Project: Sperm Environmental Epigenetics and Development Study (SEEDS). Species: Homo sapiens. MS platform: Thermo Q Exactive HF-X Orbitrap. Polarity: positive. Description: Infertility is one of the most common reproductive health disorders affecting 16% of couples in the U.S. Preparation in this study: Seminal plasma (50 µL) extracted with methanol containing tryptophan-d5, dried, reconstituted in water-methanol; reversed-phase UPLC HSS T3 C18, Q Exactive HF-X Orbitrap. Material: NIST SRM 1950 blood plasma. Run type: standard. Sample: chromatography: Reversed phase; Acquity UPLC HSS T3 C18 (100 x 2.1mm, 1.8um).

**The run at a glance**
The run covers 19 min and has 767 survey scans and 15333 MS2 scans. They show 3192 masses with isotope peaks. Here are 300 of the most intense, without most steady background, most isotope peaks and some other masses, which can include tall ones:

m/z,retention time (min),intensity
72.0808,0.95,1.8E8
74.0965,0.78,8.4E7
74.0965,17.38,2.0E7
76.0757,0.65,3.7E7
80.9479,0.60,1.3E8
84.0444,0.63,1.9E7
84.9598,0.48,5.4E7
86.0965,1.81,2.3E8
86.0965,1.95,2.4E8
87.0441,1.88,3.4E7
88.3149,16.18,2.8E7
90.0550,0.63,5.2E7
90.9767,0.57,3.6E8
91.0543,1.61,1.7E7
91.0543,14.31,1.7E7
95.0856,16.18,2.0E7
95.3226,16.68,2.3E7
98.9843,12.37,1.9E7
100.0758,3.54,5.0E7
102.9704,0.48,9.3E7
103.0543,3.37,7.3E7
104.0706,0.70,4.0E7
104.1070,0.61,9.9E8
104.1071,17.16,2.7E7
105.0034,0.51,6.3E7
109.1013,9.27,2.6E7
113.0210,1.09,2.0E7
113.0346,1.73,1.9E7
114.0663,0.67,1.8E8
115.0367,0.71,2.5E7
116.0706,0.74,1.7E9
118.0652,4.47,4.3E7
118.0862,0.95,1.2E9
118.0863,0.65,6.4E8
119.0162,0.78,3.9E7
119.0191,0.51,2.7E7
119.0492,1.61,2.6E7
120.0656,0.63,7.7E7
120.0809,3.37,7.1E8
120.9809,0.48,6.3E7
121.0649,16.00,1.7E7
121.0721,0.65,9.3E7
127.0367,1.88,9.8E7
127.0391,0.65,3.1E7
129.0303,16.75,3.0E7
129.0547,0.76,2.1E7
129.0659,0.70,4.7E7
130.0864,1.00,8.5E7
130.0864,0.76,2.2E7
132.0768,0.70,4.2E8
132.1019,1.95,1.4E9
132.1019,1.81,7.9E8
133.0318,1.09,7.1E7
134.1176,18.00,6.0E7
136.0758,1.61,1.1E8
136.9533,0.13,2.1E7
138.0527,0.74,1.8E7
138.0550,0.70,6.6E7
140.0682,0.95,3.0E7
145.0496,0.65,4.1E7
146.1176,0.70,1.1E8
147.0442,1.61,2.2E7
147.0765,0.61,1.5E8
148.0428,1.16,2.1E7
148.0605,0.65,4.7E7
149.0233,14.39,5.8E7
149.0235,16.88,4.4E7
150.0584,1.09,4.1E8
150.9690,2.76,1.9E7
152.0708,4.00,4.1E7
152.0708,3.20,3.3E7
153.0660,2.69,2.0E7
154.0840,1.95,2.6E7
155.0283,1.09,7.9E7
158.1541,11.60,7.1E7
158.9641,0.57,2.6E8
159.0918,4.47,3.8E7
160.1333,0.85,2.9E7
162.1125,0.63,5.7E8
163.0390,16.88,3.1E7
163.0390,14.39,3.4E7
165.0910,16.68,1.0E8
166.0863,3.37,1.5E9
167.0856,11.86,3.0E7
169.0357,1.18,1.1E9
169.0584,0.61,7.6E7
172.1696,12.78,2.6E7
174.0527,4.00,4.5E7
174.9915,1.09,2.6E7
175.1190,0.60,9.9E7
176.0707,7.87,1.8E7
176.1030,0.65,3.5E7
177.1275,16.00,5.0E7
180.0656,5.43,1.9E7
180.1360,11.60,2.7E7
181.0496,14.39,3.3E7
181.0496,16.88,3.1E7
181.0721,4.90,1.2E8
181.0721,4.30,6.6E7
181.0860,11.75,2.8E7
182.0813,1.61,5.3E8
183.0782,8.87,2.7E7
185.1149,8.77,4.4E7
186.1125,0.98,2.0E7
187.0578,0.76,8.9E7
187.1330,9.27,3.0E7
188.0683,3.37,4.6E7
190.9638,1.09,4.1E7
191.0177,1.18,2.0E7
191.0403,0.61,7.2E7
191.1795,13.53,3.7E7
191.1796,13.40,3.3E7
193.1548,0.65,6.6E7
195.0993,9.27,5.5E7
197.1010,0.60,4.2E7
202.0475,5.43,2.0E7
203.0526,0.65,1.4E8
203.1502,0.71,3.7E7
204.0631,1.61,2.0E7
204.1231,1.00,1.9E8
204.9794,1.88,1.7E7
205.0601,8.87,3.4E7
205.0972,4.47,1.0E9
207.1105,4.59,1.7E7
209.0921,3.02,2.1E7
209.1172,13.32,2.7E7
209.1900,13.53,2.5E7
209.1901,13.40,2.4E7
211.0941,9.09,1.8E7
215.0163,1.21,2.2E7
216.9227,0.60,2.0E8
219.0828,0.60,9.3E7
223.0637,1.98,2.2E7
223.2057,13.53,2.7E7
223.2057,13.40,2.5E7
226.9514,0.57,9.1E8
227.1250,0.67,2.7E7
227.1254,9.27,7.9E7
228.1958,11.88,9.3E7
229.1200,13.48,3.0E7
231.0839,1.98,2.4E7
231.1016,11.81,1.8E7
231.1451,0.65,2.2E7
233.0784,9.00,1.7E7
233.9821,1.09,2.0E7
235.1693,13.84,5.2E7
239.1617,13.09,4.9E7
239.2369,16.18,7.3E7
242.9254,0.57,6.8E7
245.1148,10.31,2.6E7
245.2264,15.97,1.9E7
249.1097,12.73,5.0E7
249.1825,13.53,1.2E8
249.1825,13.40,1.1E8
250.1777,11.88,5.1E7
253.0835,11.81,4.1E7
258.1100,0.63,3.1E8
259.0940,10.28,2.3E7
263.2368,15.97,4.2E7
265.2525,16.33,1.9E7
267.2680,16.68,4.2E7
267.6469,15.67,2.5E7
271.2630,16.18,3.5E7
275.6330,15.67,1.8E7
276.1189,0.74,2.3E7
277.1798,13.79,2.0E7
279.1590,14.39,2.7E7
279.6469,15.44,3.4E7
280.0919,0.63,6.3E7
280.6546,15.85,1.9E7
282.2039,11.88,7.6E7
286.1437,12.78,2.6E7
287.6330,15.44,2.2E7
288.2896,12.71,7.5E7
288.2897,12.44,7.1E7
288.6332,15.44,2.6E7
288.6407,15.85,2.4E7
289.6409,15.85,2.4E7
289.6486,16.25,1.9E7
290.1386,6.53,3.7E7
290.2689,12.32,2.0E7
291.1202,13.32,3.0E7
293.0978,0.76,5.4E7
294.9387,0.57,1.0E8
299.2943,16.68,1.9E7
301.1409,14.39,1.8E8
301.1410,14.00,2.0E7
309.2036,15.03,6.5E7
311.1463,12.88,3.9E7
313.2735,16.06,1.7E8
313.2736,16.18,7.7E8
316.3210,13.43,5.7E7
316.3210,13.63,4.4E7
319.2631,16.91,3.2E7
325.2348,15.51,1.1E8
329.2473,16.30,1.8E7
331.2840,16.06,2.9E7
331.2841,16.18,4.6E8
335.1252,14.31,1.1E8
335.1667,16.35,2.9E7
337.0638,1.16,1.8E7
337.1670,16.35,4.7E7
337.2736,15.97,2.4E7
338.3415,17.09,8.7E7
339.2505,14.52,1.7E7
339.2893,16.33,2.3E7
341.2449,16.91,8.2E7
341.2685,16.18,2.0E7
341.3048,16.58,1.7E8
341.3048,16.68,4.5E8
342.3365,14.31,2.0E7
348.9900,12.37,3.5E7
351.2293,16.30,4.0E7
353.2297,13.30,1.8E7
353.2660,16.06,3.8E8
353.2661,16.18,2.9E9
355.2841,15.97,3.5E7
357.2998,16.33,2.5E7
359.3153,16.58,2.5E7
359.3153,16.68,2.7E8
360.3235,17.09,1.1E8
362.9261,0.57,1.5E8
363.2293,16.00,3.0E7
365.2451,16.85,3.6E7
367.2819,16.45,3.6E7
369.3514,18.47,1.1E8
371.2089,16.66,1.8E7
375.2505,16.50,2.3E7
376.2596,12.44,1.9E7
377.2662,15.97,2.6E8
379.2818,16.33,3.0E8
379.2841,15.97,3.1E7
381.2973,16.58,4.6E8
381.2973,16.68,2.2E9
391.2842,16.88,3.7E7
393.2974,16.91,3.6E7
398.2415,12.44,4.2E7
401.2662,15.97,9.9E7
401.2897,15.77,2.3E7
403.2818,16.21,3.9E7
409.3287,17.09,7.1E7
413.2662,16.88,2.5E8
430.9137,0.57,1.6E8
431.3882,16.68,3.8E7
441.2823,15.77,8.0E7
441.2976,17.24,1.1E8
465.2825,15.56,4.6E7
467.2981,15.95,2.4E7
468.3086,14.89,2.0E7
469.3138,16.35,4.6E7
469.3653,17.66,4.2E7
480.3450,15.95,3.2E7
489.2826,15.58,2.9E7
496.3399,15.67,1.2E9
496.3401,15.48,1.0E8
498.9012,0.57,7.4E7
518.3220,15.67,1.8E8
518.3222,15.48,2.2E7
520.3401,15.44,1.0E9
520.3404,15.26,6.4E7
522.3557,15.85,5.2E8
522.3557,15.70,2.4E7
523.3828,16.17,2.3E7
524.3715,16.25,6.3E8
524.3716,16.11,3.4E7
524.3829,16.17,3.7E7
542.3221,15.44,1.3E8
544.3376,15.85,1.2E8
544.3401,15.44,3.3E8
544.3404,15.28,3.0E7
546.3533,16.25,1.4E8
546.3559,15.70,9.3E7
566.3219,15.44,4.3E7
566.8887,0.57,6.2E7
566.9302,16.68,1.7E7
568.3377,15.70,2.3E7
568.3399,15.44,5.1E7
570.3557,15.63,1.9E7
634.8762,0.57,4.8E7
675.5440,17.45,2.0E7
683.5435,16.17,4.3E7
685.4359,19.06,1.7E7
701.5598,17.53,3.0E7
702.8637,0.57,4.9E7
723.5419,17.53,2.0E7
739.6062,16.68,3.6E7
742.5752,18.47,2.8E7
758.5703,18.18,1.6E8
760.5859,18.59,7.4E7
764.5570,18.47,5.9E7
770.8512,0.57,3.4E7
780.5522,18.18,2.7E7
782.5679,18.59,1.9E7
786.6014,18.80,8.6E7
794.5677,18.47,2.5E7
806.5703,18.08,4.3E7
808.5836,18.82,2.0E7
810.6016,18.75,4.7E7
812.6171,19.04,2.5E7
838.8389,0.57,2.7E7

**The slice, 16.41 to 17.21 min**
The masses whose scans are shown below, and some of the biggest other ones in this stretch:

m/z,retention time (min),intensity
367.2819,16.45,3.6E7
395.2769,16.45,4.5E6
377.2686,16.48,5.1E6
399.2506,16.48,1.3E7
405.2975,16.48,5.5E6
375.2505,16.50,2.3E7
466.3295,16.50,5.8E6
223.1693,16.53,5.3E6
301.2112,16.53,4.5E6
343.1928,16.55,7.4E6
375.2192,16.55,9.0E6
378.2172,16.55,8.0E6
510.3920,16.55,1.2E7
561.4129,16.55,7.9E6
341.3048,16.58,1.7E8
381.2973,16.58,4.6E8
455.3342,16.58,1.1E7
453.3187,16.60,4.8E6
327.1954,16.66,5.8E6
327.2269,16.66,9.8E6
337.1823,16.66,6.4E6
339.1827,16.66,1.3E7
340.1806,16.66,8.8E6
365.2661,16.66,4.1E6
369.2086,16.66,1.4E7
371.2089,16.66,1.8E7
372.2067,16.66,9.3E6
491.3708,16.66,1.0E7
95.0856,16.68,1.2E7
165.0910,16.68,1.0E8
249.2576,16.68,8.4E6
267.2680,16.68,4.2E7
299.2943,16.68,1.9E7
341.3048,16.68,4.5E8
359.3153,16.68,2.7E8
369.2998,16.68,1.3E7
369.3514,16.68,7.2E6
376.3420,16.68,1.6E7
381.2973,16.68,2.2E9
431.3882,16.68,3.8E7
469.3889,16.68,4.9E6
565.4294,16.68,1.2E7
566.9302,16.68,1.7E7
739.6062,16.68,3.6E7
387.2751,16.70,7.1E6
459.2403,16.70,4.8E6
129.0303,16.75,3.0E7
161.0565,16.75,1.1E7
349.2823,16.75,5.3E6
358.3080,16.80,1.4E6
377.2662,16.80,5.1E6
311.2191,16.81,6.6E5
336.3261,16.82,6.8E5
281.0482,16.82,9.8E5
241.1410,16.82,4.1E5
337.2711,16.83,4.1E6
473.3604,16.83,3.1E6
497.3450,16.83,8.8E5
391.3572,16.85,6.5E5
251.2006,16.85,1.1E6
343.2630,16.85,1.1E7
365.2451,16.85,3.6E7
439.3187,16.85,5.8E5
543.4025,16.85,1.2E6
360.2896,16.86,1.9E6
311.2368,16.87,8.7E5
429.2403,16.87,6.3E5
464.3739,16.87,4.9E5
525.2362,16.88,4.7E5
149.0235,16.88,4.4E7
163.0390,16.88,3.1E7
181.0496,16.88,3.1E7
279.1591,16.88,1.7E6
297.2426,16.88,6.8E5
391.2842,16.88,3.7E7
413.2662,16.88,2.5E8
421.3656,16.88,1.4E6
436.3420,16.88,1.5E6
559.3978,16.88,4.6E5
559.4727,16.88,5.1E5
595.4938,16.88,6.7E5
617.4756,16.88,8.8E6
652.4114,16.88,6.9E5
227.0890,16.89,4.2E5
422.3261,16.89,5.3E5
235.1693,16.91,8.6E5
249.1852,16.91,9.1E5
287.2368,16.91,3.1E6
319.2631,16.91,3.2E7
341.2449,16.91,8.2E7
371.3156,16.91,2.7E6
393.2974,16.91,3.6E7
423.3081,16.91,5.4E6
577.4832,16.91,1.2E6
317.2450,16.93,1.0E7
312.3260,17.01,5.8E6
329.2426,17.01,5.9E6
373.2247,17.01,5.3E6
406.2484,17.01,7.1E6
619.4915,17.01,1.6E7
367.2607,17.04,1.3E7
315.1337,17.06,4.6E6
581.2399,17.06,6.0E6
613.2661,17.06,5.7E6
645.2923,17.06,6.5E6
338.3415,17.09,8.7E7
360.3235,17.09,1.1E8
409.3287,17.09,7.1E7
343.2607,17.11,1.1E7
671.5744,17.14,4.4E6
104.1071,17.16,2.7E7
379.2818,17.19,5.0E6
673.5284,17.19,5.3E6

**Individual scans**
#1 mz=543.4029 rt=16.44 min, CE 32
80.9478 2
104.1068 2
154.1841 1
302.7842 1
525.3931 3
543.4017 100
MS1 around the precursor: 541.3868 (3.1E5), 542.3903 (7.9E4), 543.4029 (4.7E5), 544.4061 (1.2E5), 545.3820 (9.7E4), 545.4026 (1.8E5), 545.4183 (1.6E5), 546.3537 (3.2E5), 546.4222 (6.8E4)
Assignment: Best ion formula, uncertain: C32H56NaO5+. This ion alone may not settle the call.

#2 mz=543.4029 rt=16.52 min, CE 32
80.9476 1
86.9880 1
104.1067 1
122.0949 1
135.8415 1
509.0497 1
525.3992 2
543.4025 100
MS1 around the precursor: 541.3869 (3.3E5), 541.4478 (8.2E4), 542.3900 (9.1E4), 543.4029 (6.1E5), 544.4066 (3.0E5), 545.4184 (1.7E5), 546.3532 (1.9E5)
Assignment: Best ion formula, uncertain: C32H56NaO5+. This ion alone may not settle the call.

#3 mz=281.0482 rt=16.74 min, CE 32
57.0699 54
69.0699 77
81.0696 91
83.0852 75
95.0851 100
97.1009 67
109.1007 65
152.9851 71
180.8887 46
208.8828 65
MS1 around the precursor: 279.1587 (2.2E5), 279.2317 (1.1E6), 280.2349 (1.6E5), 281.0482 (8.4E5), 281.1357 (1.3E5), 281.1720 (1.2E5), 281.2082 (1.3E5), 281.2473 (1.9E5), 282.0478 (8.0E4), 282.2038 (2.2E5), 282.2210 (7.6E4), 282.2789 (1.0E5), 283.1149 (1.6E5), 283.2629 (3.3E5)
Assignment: Likely inorganic or metal-containing ion. This scan alone may not settle the call. Confidence 0.78.

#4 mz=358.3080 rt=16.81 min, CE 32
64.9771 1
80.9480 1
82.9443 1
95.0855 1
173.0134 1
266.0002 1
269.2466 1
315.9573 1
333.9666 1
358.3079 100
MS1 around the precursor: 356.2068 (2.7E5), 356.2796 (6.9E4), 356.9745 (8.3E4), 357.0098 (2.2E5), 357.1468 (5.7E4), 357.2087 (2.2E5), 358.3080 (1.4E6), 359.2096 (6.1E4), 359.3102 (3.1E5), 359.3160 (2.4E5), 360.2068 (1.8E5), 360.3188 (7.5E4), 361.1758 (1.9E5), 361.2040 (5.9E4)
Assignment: Ion formula C22H41NNaO+; adduct and structure open. This ion alone may not settle the call.

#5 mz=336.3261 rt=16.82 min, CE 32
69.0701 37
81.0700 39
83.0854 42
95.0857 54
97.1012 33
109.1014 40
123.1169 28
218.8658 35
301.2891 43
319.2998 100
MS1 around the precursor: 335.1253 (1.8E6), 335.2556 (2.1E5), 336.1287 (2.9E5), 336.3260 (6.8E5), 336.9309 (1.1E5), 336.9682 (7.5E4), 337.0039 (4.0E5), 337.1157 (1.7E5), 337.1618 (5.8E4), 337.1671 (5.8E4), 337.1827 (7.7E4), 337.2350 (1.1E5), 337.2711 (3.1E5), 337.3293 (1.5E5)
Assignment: Losses from the precursor: NH3 to 319.2998, H2O + NH3 to 301.2891. Tentative formulas, best first: C22H42NO+ 0.91. The first would be C22H41NO as [M+H]+. Assuming C22H42NO+: fragments: 319.2998 C22H39O+, 301.2891 C22H37+, 123.1169 C9H15+, 109.1014 C8H13+, 97.1012 C7H13+, 95.0857 C7H11+, 83.0854 C6H11+, 81.0700 C6H9+, 69.0701 C5H9+. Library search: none. The spectrum may be mixed.

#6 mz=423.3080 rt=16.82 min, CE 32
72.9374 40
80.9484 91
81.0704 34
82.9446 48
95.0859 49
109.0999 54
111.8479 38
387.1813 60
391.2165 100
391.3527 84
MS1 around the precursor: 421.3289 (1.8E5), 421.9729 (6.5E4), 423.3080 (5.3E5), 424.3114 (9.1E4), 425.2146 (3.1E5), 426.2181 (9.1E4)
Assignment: Best ion formula, uncertain: C23H44NaO5+. This ion alone may not settle the call.

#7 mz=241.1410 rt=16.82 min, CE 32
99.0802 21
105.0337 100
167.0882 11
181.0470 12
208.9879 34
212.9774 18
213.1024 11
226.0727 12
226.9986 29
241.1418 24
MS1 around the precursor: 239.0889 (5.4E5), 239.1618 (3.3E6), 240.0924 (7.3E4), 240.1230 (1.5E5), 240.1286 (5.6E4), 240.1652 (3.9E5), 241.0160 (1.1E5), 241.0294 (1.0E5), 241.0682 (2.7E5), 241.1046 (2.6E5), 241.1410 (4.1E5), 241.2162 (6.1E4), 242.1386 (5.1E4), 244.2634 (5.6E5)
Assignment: Low-mass fragments fit 99.0802 C6H11O+. No formula scored well. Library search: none. The spectrum may be mixed.

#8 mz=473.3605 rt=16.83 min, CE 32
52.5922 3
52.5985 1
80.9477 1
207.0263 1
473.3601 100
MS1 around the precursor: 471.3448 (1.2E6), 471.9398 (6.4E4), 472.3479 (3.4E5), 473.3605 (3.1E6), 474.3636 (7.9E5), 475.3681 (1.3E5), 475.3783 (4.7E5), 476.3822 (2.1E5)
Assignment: Best ion formula, uncertain: C28H50NaO4+. This ion alone may not settle the call.

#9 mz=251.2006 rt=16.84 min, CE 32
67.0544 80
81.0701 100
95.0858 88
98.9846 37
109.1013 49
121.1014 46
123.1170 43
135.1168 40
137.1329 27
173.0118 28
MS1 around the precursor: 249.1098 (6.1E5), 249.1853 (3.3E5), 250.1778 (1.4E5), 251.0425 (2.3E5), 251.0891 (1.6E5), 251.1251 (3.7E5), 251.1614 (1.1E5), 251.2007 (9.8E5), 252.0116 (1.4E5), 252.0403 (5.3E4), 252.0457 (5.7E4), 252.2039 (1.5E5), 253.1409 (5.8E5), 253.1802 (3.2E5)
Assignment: Tentative formulas, best first: C16H27O2+ 0.94. Assuming C16H27O2+: assigned ions: 137.1329 C10H17+, 135.1168 C10H15+, 123.1170 C9H15+, 121.1014 C9H13+, 109.1013 C8H13+, 95.0858 C7H11+, 81.0701 C6H9+, 67.0544 C5H7+. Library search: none.

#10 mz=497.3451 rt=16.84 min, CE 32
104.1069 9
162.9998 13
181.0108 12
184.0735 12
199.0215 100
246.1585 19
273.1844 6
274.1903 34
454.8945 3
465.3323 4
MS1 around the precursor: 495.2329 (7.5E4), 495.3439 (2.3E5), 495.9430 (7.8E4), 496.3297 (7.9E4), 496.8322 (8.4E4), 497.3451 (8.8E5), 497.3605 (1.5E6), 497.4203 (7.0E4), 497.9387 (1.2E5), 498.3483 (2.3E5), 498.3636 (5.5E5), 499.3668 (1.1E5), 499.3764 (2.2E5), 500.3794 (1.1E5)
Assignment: Tentative formulas, best first: C26H50NaO7+ 0.59. The first would be C26H50O7 as [M+Na]+. Assuming C26H50NaO7+: peaks explained: 273.1844 C18H25O2+, 199.0215 C6H8NaO6+. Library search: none. The spectrum may be mixed.

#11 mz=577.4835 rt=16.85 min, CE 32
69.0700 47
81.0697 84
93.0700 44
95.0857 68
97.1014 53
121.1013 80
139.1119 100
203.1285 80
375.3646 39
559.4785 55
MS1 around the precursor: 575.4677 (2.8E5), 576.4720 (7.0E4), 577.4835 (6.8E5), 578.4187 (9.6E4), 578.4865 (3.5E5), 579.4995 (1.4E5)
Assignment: A weak lead: FA 36:3;O4, C36H66O6, [M+H-H2O]+. Confidence 0.66.
Peak formulas, by exact mass:
  69.0700 C5H9+
  81.0697 C6H9+
  93.0700 C7H9+
  95.0857 C7H11+
  97.1014 C7H13+
  121.1013 C9H13+
  139.1119 C9H15O+
  203.1285 C10H19O4+

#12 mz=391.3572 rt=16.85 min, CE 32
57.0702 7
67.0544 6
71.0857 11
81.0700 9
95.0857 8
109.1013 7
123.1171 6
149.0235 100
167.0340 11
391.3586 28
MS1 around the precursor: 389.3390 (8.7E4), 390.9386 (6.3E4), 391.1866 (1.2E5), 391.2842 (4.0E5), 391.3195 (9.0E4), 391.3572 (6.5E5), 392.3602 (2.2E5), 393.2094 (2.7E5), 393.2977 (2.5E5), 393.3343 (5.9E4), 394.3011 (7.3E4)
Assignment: Low-mass fragments fit 123.1171 C9H15+, 109.1013 C8H13+, 95.0857 C7H11+, 81.0700 C6H9+, 71.0857 C5H11+, 67.0544 C5H7+, 57.0702 C4H9+. No formula scored well. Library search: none. The spectrum may be mixed.

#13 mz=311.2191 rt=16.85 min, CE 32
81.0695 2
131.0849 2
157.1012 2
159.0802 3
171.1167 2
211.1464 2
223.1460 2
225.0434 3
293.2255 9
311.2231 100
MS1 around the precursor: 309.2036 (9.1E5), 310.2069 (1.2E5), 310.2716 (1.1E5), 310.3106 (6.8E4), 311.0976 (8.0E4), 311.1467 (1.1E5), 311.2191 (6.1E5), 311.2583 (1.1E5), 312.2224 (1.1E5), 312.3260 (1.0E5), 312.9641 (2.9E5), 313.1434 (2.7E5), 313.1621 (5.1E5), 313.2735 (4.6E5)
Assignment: Low-mass fragments fit 81.0695 C6H9+. No formula scored well. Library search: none.

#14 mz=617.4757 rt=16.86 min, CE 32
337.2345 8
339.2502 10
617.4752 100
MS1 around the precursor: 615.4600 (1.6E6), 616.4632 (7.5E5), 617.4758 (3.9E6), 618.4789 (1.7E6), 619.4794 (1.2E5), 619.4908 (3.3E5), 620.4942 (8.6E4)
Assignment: Best ion formula, uncertain: C36H66NaO6+. Confidence 0.60.
Peak formulas, by exact mass:
  337.2345 C18H34NaO4+
  339.2502 C18H36NaO4+
  617.4752 C36H66NaO6+ (precursor)

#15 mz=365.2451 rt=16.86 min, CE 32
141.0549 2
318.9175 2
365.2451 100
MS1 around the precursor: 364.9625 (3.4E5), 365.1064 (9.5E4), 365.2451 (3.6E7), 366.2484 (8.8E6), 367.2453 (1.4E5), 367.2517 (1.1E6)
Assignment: Ion formula C23H34NaO2+; adduct and structure open. This ion alone may not settle the call.

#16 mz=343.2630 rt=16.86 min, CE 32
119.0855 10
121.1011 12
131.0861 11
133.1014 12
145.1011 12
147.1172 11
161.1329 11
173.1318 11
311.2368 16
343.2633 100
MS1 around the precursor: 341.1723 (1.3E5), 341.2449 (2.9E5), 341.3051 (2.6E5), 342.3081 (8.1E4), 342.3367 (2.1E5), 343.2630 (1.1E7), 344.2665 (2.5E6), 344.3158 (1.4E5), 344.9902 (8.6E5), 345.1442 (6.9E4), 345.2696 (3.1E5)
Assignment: A weak lead: FA 22:6 methyl ester, C23H34O2, [M+H]+. Confidence 0.55.
Peak formulas, by exact mass:
  119.0855 C9H11+
  121.1011 C9H13+
  131.0861 C10H11+
  133.1014 C10H13+
  145.1011 C11H13+ (C12H22O2 lost)
  147.1172 C11H15+ (C12H20O2 lost)
  161.1329 C12H17+ (C11H18O2 lost)
  173.1318 C13H17+ (C10H18O2 lost)
  311.2368 C22H31O+ (CH4O lost)
  343.2633 C23H35O2+ (precursor)

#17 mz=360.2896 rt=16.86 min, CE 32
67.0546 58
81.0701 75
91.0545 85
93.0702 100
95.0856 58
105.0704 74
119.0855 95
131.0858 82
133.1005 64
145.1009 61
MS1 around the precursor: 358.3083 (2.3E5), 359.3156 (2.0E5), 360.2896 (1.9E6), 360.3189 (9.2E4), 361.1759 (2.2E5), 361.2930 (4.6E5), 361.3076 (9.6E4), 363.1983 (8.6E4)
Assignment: Ion formula C23H38NO2+; adduct and structure open. Confidence 0.93.
Peak formulas, by exact mass:
  67.0546 C5H7+
  81.0701 C6H9+
  91.0545 C7H7+
  93.0702 C7H9+
  95.0856 C7H11+
  105.0704 C8H9+
  119.0855 C9H11+
  131.0858 C10H11+
  133.1005 C10H13+
  145.1009 C11H13+

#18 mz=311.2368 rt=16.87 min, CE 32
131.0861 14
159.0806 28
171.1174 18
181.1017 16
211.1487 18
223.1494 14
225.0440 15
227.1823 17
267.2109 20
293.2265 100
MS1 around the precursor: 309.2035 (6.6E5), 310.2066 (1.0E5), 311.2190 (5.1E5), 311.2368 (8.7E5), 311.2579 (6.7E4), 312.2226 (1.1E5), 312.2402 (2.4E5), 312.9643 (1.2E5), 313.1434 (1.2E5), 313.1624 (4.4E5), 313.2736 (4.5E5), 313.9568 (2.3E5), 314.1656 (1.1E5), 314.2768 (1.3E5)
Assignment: Losses from the precursor: H2O to 293.2265. Tentative formulas, best first: C22H31O+ 0.96. Assuming C22H31O+: fragments: 293.2265 C22H29+, 267.2109 C20H27+, 211.1487 C16H19+, 181.1017 C14H13+, 171.1174 C13H15+, 159.0806 C11H11O+, 131.0861 C10H11+. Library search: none.

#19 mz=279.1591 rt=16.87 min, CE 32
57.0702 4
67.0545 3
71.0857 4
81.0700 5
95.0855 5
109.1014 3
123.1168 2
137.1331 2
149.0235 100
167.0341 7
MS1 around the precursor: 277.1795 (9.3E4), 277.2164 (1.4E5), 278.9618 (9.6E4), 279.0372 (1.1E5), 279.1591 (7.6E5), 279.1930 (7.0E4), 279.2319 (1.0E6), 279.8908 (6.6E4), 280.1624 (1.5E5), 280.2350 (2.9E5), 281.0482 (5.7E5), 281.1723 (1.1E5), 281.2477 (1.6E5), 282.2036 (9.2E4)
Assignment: Tentatively MEHP, CCCCC(CC)COC(=O)c1ccccc1C(=O)O or a related isomer (C16H22O4, [M+H]+). Confidence 0.65. Class: Benzene and substituted derivatives. The spectrum may be mixed.
Peak formulas, by exact mass:
  71.0857 C5H11+
  81.0700 C6H9+ (C10H14O4 lost)
  95.0855 C7H11+ (C9H12O4 lost)
  149.0235 C8H5O3+ (C8H18O lost)
  167.0341 C8H7O4+ (C8H16 lost)
Ranked candidates for C16H22O4 [M+H]+:
  MEHP, CCCCC(CC)COC(=O)c1ccccc1C(=O)O (0.45)
  Octyl hydrogen phthalate, CCCCCCCCOC(=O)c1ccccc1C(=O)O (0.04)
  something else (0.51)

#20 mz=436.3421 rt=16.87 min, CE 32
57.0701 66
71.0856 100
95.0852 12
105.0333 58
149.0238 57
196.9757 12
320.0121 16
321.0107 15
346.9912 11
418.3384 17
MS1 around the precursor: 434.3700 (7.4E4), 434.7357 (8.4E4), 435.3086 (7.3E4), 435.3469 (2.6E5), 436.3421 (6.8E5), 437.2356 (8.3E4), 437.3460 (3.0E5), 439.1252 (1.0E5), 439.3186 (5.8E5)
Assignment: Ion formula C26H46NO4+; adduct and structure open. Confidence 0.95. Class: Benzene and substituted derivatives.
Peak formulas, by exact mass:
  57.0701 C4H9+
  71.0856 C5H11+
  95.0852 C7H11+
  105.0333 C7H5O+
  149.0238 C8H5O3+
Ranked candidates for C26H42O4 [M+NH4]+:
  Diisononyl phthalate, CC(C)CCCCCCOC(=O)c1ccccc1C(=O)OCCCCCCC(C)C (0.16)
  Bis(3,5,5-trimethylhexyl) phthalate, CC(CCOC(=O)c1ccccc1C(=O)OCCC(C)CC(C)(C)C)CC(C)(C)C (0.09)
  Dinonyl phthalate, CCCCCCCCCOC(=O)c1ccccc1C(=O)OCCCCCCCCC (0.05)
  Octyl decyl phthalate, CCCCCCCCCCOC(=O)c1ccccc1C(=O)OCCCCCCCC (0.03)
  something else (0.67)

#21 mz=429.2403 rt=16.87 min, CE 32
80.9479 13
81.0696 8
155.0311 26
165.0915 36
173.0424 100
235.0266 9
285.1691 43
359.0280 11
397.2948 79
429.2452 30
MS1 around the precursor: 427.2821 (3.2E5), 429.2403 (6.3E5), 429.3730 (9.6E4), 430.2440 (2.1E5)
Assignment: Low-mass fragments fit 165.0915 C10H13O2+, 81.0696 C6H9+. No formula scored well. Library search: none.

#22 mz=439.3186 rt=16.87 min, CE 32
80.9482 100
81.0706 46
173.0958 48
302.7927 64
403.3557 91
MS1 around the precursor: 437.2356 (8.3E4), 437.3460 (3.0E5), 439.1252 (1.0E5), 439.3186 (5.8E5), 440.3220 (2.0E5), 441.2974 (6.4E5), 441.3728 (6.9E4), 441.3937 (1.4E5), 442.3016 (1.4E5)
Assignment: Best ion formula, uncertain: C27H44NaO3+. This ion alone may not settle the call.

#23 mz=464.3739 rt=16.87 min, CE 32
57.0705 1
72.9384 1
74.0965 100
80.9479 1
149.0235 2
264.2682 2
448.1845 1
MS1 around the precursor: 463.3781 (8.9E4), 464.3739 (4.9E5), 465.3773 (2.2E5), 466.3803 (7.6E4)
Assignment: Best ion formula, uncertain: C28H50NO4+. Confidence 0.78.
Peak formulas, by exact mass:
  74.0965 C4H12N+

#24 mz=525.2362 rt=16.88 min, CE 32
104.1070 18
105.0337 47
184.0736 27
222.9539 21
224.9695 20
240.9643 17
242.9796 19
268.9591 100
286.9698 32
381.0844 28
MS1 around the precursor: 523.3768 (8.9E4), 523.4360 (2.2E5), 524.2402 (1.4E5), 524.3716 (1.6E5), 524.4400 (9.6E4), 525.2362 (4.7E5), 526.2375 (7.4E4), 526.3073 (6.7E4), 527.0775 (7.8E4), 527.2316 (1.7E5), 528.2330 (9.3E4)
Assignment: Low-mass fragments fit 104.1070 C5H14NO+. No formula scored well. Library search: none.

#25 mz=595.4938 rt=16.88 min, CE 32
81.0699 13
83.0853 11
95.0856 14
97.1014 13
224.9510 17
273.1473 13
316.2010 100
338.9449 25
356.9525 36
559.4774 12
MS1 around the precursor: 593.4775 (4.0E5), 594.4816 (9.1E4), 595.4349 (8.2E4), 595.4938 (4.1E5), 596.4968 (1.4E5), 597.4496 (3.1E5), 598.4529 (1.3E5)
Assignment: Appears at about the same time as scan 11, and together they fit one molecule, C36H66O6, as [M+H-H2O]+ there and [M+H]+ here. So this ion is probably C36H67O6+.

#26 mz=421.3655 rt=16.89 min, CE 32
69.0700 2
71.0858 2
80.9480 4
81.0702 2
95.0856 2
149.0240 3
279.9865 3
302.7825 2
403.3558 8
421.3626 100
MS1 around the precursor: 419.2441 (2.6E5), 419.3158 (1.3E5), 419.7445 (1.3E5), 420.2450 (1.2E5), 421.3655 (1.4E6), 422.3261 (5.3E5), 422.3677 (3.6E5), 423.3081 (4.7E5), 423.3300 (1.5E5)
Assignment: Losses from the precursor: H2O to 403.3558. Low-mass fragments fit 95.0856 C7H11+, 81.0702 C6H9+, 71.0858 C5H11+, 69.0700 C5H9+. No formula scored well. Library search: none.

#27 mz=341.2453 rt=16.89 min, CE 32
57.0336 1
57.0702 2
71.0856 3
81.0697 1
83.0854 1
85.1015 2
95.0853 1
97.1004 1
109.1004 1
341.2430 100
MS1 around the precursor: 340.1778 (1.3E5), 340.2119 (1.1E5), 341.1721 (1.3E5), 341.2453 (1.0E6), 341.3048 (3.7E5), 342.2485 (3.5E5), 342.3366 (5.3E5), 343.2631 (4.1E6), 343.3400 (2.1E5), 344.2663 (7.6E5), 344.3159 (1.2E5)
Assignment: Low-mass fragments fit 95.0853 C7H11+, 85.1015 C6H13+, 83.0854 C6H11+, 81.0697 C6H9+, 71.0856 C5H11+, 57.0702 C4H9+, 57.0336 C3H5O+. Tentative formulas, best first: C21H34NaO2+ 0.14. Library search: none.

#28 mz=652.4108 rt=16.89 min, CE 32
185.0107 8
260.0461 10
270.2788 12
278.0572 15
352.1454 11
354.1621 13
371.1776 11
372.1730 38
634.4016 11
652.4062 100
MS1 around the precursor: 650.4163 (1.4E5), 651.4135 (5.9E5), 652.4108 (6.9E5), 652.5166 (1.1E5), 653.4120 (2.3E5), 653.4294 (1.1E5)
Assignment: Losses from the precursor: H2O to 634.4016. No formula scored well. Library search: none.

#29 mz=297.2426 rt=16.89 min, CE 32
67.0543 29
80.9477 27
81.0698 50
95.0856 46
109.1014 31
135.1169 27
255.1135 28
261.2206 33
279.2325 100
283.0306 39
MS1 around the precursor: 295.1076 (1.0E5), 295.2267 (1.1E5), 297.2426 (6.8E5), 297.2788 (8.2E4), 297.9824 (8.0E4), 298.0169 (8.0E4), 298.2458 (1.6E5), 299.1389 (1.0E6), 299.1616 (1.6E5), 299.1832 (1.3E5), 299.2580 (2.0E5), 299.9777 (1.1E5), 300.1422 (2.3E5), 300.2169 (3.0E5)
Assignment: A weak lead: FA 18:1;O2, C18H34O4, [M+H-H2O]+. Confidence 0.51.
Peak formulas, by exact mass:
  67.0543 C5H7+
  81.0698 C6H9+
  95.0856 C7H11+
  109.1014 C8H13+ (C10H20O3 lost)
  135.1169 C10H15+ (C8H18O3 lost)
  261.2206 C18H29O+ (2 H2O lost)
  279.2325 C18H31O2+ (H2O lost)

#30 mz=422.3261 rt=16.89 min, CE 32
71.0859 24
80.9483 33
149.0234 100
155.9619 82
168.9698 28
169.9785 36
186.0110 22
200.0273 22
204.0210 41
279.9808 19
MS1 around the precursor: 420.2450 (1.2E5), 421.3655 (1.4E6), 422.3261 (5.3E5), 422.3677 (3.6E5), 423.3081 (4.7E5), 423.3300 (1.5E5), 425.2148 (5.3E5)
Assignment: Best ion formula, uncertain: C25H44NO4+.

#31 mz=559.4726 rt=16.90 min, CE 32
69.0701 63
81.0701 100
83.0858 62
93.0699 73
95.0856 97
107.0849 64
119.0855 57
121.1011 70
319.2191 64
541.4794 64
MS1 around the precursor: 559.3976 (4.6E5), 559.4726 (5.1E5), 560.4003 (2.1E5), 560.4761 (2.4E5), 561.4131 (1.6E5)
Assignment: Appears at about the same time as scan 11, and together they fit one molecule, C36H66O6, as [M+H-H2O]+ there and [M+H-2H2O]+ here. That would make the ion C36H63O4+.
Peak formulas, by exact mass:
  69.0701 C5H9+
  81.0701 C6H9+
  83.0858 C6H11+
  93.0699 C7H9+
  95.0856 C7H11+
  107.0849 C8H11+
  119.0855 C9H11+
  121.1011 C9H13+

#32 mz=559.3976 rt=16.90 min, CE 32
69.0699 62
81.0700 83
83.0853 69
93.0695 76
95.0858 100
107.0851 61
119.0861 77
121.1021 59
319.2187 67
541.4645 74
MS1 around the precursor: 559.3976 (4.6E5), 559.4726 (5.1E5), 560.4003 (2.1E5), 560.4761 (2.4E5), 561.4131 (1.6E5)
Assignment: Best ion formula, uncertain: C32H56NaO6+. Confidence 0.50. The spectrum may be mixed.
Peak formulas, by exact mass:
  69.0699 C5H9+
  81.0700 C6H9+
  83.0853 C6H11+
  93.0695 C7H9+
  95.0858 C7H11+
  107.0851 C8H11+
  119.0861 C9H11+
  121.1021 C9H13+

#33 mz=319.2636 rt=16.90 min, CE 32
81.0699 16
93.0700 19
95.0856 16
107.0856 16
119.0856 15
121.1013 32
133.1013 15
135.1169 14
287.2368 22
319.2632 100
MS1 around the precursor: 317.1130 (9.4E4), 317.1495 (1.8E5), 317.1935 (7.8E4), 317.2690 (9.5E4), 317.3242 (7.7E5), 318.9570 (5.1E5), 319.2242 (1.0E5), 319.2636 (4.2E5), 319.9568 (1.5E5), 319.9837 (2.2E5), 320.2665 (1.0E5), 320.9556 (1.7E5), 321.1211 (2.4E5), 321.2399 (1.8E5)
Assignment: A weak lead: FA 20:3;O methyl ester, C21H36O3, [M+H-H2O]+. Confidence 0.74. The spectrum may be mixed.
Peak formulas, by exact mass:
  81.0699 C6H9+
  93.0700 C7H9+
  95.0856 C7H11+
  107.0856 C8H11+
  119.0856 C9H11+
  121.1013 C9H13+ (C12H22O2 lost)
  133.1013 C10H13+ (C11H22O2 lost)
  135.1169 C10H15+ (C11H20O2 lost)
  287.2368 C20H31O+ (CH4O lost)
  319.2632 C21H35O2+ (precursor)

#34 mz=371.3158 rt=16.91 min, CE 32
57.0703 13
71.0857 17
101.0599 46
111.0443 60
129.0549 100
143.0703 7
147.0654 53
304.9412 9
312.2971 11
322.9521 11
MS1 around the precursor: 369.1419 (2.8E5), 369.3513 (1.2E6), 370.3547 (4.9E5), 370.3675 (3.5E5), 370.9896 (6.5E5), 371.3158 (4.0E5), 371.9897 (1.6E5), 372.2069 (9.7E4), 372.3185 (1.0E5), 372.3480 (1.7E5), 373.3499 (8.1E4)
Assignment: Tentative: Di(2-ethylhexyl) adipate (C22H42O4, [M+H]+), CCCCC(CC)COC(=O)CCCCC(=O)OCC(CC)CCCC, or a close isomer. Belongs to Lipids and lipid-like molecules / Fatty Acyls.
Peak formulas, by exact mass:
  57.0703 C4H9+
  71.0857 C5H11+
  101.0599 C5H9O2+
  111.0443 C6H7O2+
  129.0549 C6H9O3+
  147.0654 C6H11O4+

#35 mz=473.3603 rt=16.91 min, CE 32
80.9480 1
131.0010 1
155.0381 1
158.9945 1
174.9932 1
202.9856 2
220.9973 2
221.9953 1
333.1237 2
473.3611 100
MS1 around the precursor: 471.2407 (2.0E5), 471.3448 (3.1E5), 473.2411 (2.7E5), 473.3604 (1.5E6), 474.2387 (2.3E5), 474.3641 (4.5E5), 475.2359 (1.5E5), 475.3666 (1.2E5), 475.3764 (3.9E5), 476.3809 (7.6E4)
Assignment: Best ion formula, uncertain: C28H50NaO4+. This ion alone may not settle the call.

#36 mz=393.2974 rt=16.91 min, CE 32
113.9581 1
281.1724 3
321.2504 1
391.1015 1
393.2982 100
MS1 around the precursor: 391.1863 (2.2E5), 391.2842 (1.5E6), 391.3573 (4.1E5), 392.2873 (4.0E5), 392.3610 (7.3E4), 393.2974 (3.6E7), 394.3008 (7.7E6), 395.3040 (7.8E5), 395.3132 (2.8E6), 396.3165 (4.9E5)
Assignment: Comes out with scan 34, and the two masses fit one molecule, C22H42O4, as [M+H]+ there and [M+Na]+ here. That would make the ion C22H42NaO4+.
Peak formulas, by exact mass:
  281.1724 C14H26NaO4+ (C8H16 lost)
  393.2982 C22H42NaO4+ (precursor)
Ranked candidates for C22H42O4 [M+Na]+:
  Di(2-ethylhexyl) adipate, CCCCC(CC)COC(=O)CCCCC(=O)OCC(CC)CCCC (0.47)
  something else (0.53)

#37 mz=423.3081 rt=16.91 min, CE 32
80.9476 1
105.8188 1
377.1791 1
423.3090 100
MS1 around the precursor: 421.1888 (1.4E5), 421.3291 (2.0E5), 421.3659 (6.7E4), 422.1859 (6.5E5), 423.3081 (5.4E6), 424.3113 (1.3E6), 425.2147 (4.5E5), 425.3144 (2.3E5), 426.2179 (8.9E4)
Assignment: Best ion formula, uncertain: C23H44NaO5+. This ion alone may not settle the call.

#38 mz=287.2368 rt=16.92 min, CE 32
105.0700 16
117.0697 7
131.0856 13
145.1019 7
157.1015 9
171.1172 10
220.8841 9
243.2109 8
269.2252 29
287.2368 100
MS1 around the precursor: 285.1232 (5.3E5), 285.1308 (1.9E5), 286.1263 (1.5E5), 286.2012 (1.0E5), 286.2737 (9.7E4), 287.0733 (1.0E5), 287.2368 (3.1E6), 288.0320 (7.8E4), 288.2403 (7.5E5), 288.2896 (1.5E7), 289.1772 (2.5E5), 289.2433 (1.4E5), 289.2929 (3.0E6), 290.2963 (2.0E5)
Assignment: Ion formula C20H31O+; adduct and structure open. Confidence 1.00.
Peak formulas, by exact mass:
  105.0700 C8H9+ (C12H22O lost)
  117.0697 C9H9+ (C11H22O lost)
  131.0856 C10H11+ (C10H20O lost)
  145.1019 C11H13+ (C9H18O lost)
  157.1015 C12H13+ (C8H18O lost)
  171.1172 C13H15+ (C7H16O lost)
  243.2109 C18H27+ (C2H4O lost)
  287.2368 C20H31O+ (precursor)

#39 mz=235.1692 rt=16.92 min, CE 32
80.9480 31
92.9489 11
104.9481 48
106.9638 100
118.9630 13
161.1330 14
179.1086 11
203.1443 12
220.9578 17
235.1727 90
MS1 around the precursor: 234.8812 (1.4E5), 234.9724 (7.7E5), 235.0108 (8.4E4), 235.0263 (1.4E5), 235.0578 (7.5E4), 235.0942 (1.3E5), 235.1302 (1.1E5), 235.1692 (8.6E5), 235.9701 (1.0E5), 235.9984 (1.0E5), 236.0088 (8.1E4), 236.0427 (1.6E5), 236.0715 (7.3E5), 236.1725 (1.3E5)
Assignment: Low-mass fragments fit 161.1330 C12H17+. No formula scored well. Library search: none. The spectrum may be mixed.

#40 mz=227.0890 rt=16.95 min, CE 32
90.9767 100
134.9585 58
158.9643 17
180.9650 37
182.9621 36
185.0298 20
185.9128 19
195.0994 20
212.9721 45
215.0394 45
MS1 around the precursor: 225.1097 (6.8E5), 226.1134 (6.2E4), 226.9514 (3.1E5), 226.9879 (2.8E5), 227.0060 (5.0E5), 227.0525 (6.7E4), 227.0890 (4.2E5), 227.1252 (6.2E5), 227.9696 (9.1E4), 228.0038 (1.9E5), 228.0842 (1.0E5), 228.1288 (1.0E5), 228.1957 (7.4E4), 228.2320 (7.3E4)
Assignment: Likely inorganic or metal-containing ion. Confidence 0.80. The spectrum may be mixed.

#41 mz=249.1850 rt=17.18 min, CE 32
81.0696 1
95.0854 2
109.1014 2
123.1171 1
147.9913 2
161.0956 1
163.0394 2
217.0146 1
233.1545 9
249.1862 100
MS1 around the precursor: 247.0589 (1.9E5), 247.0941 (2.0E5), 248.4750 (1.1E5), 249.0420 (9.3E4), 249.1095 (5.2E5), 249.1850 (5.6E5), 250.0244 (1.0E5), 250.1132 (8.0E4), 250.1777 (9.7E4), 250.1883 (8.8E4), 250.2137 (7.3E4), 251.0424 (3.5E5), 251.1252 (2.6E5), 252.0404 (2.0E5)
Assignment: Ion formula C16H25O2+; adduct and structure open. Confidence 0.94.
Peak formulas, by exact mass:
  81.0696 C6H9+ (C10H16O2 lost)
  95.0854 C7H11+ (C9H14O2 lost)
  109.1014 C8H13+ (C8H12O2 lost)
  123.1171 C9H15+ (C7H10O2 lost)
  161.0956 C11H13O+ (C5H12O lost)
  233.1545 C15H21O2+ (CH4 lost)
  249.1862 C16H25O2+ (precursor)

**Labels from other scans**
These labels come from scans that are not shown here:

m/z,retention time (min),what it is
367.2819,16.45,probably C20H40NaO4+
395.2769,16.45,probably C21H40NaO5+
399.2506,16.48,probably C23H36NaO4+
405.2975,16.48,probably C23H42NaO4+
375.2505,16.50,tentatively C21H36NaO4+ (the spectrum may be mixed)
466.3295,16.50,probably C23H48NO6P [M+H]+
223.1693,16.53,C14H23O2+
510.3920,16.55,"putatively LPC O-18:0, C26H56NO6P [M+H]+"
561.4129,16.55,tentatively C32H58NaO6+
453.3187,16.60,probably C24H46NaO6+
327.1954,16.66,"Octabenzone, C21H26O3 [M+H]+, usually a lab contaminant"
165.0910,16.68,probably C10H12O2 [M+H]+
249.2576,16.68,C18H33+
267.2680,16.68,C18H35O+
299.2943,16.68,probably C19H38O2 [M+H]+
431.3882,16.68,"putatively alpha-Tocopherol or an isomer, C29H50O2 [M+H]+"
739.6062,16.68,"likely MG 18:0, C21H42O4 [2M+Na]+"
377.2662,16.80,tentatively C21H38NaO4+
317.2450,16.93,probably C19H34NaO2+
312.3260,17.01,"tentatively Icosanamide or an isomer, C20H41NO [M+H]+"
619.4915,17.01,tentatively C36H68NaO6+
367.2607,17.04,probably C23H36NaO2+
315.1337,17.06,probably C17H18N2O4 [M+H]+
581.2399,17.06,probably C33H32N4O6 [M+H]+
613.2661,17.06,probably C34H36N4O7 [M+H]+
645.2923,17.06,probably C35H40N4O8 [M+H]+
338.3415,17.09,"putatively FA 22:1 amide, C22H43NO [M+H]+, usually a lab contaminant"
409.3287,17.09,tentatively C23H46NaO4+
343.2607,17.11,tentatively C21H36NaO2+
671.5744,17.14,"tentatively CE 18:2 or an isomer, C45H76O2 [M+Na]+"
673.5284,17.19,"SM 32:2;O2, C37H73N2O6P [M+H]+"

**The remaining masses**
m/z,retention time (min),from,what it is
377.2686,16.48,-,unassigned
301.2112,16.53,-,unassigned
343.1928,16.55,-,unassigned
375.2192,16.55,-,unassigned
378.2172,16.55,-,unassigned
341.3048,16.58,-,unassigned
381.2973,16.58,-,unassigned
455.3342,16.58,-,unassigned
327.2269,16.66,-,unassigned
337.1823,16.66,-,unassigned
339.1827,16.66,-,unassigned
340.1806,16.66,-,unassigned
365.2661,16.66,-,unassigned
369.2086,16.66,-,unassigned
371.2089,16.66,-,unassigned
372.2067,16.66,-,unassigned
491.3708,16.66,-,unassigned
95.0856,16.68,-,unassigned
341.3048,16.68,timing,probably [M+H-H2O]+ of the molecule that gives 739.6062 (likely MG 18:0)
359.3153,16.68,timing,probably [M+H]+ of the molecule that gives 739.6062 (likely MG 18:0)
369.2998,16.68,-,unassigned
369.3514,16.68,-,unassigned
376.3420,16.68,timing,probably [M+NH4]+ of the molecule that gives 739.6062 (likely MG 18:0)
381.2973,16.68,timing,probably [M+Na]+ of the molecule that gives 739.6062 (likely MG 18:0)
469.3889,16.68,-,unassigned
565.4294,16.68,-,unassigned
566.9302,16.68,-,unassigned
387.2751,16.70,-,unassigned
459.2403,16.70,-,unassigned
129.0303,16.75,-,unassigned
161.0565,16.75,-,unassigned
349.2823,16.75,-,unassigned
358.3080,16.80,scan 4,probably C22H41NNaO+
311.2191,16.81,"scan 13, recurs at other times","unassigned (perhaps background, or a peak's tail)"
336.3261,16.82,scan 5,unassigned
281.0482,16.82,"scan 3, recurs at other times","probably an inorganic or metal-containing ion (perhaps background, or a peak's tail)"
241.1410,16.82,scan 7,unassigned
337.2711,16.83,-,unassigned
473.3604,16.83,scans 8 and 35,tentatively C28H50NaO4+
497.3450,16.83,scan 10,unassigned
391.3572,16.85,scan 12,unassigned
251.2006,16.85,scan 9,unassigned
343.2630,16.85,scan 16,"tentatively FA 22:6 methyl ester, C23H34O2 [M+H]+"
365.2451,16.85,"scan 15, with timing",probably [M+Na]+ of the molecule that gives 343.2630 (tentatively FA 22:6 methyl ester)
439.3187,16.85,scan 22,tentatively C27H44NaO3+
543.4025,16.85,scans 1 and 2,tentatively C32H56NaO5+
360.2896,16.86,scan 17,C23H38NO2+
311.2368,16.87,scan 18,unassigned
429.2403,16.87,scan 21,unassigned
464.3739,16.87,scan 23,tentatively C28H50NO4+
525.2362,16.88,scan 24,unassigned
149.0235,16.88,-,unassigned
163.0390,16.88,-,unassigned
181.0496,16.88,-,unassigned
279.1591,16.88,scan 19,"tentatively MEHP or an isomer, C16H22O4 [M+H]+ (the spectrum may be mixed), usually a lab contaminant"
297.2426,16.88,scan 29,"tentatively FA 18:1;O2, C18H34O4 [M+H-H2O]+"
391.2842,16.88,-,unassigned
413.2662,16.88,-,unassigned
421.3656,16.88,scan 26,unassigned
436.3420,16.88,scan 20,C26H46NO4+
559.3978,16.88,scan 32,tentatively C32H56NaO6+ (the spectrum may be mixed)
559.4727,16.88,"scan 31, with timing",probably [M+H-2H2O]+ of the molecule that gives 577.4832 (tentatively FA 36:3;O4)
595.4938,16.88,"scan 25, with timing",probably [M+H]+ of the molecule that gives 577.4832 (tentatively FA 36:3;O4)
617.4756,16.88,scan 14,tentatively C36H66NaO6+
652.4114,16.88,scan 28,unassigned
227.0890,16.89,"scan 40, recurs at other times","probably an inorganic or metal-containing ion (perhaps background, or a peak's tail)"
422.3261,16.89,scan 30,tentatively C25H44NO4+
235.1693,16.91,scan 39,unassigned
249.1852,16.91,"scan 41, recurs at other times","C16H25O2+ (perhaps background, or a peak's tail)"
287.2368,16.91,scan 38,C20H31O+
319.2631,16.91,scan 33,"tentatively FA 20:3;O methyl ester, C21H36O3 [M+H-H2O]+ (the spectrum may be mixed)"
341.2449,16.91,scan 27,unassigned
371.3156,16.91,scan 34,"tentatively Di(2-ethylhexyl) adipate or an isomer, C22H42O4 [M+H]+, usually a lab contaminant"
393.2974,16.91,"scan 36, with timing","probably [M+Na]+ of the molecule that gives 371.3156 (tentatively Di(2-ethylhexyl) adipate or an isomer), usually a lab contaminant"
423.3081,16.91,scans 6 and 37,tentatively C23H44NaO5+
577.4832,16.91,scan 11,"tentatively FA 36:3;O4, C36H66O6 [M+H-H2O]+"
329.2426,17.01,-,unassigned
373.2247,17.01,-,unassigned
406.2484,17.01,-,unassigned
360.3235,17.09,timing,"probably [M+Na]+ of the molecule that gives 338.3415 (putatively FA 22:1 amide), usually a lab contaminant"
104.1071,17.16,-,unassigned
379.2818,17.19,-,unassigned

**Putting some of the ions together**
- At 16.68 min, 5 masses probably come from one molecule, likely MG 18:0 (C21H42O4): 739.6062 [2M+Na]+, 359.3153 [M+H]+, 381.2973 [M+Na]+, 376.3420 [M+NH4]+ and 341.3048 [M+H-H2O]+.
- At 16.85 min, 2 masses probably come from one molecule, tentatively FA 22:6 methyl ester (C23H34O2): 343.2630 [M+H]+ and 365.2451 [M+Na]+.
- At 16.91 min, 2 masses probably come from one molecule, tentatively Di(2-ethylhexyl) adipate or an isomer (C22H42O4), usually a lab contaminant: 371.3156 [M+H]+ and 393.2974 [M+Na]+.
- At 16.91 min, 3 masses probably come from one molecule, tentatively FA 36:3;O4 (C36H66O6): 577.4832 [M+H-H2O]+, 595.4938 [M+H]+ and 559.4727 [M+H-2H2O]+.
- At 17.09 min, 2 masses probably come from one molecule, putatively FA 22:1 amide (C22H43NO), usually a lab contaminant: 338.3415 [M+H]+ and 360.3235 [M+Na]+.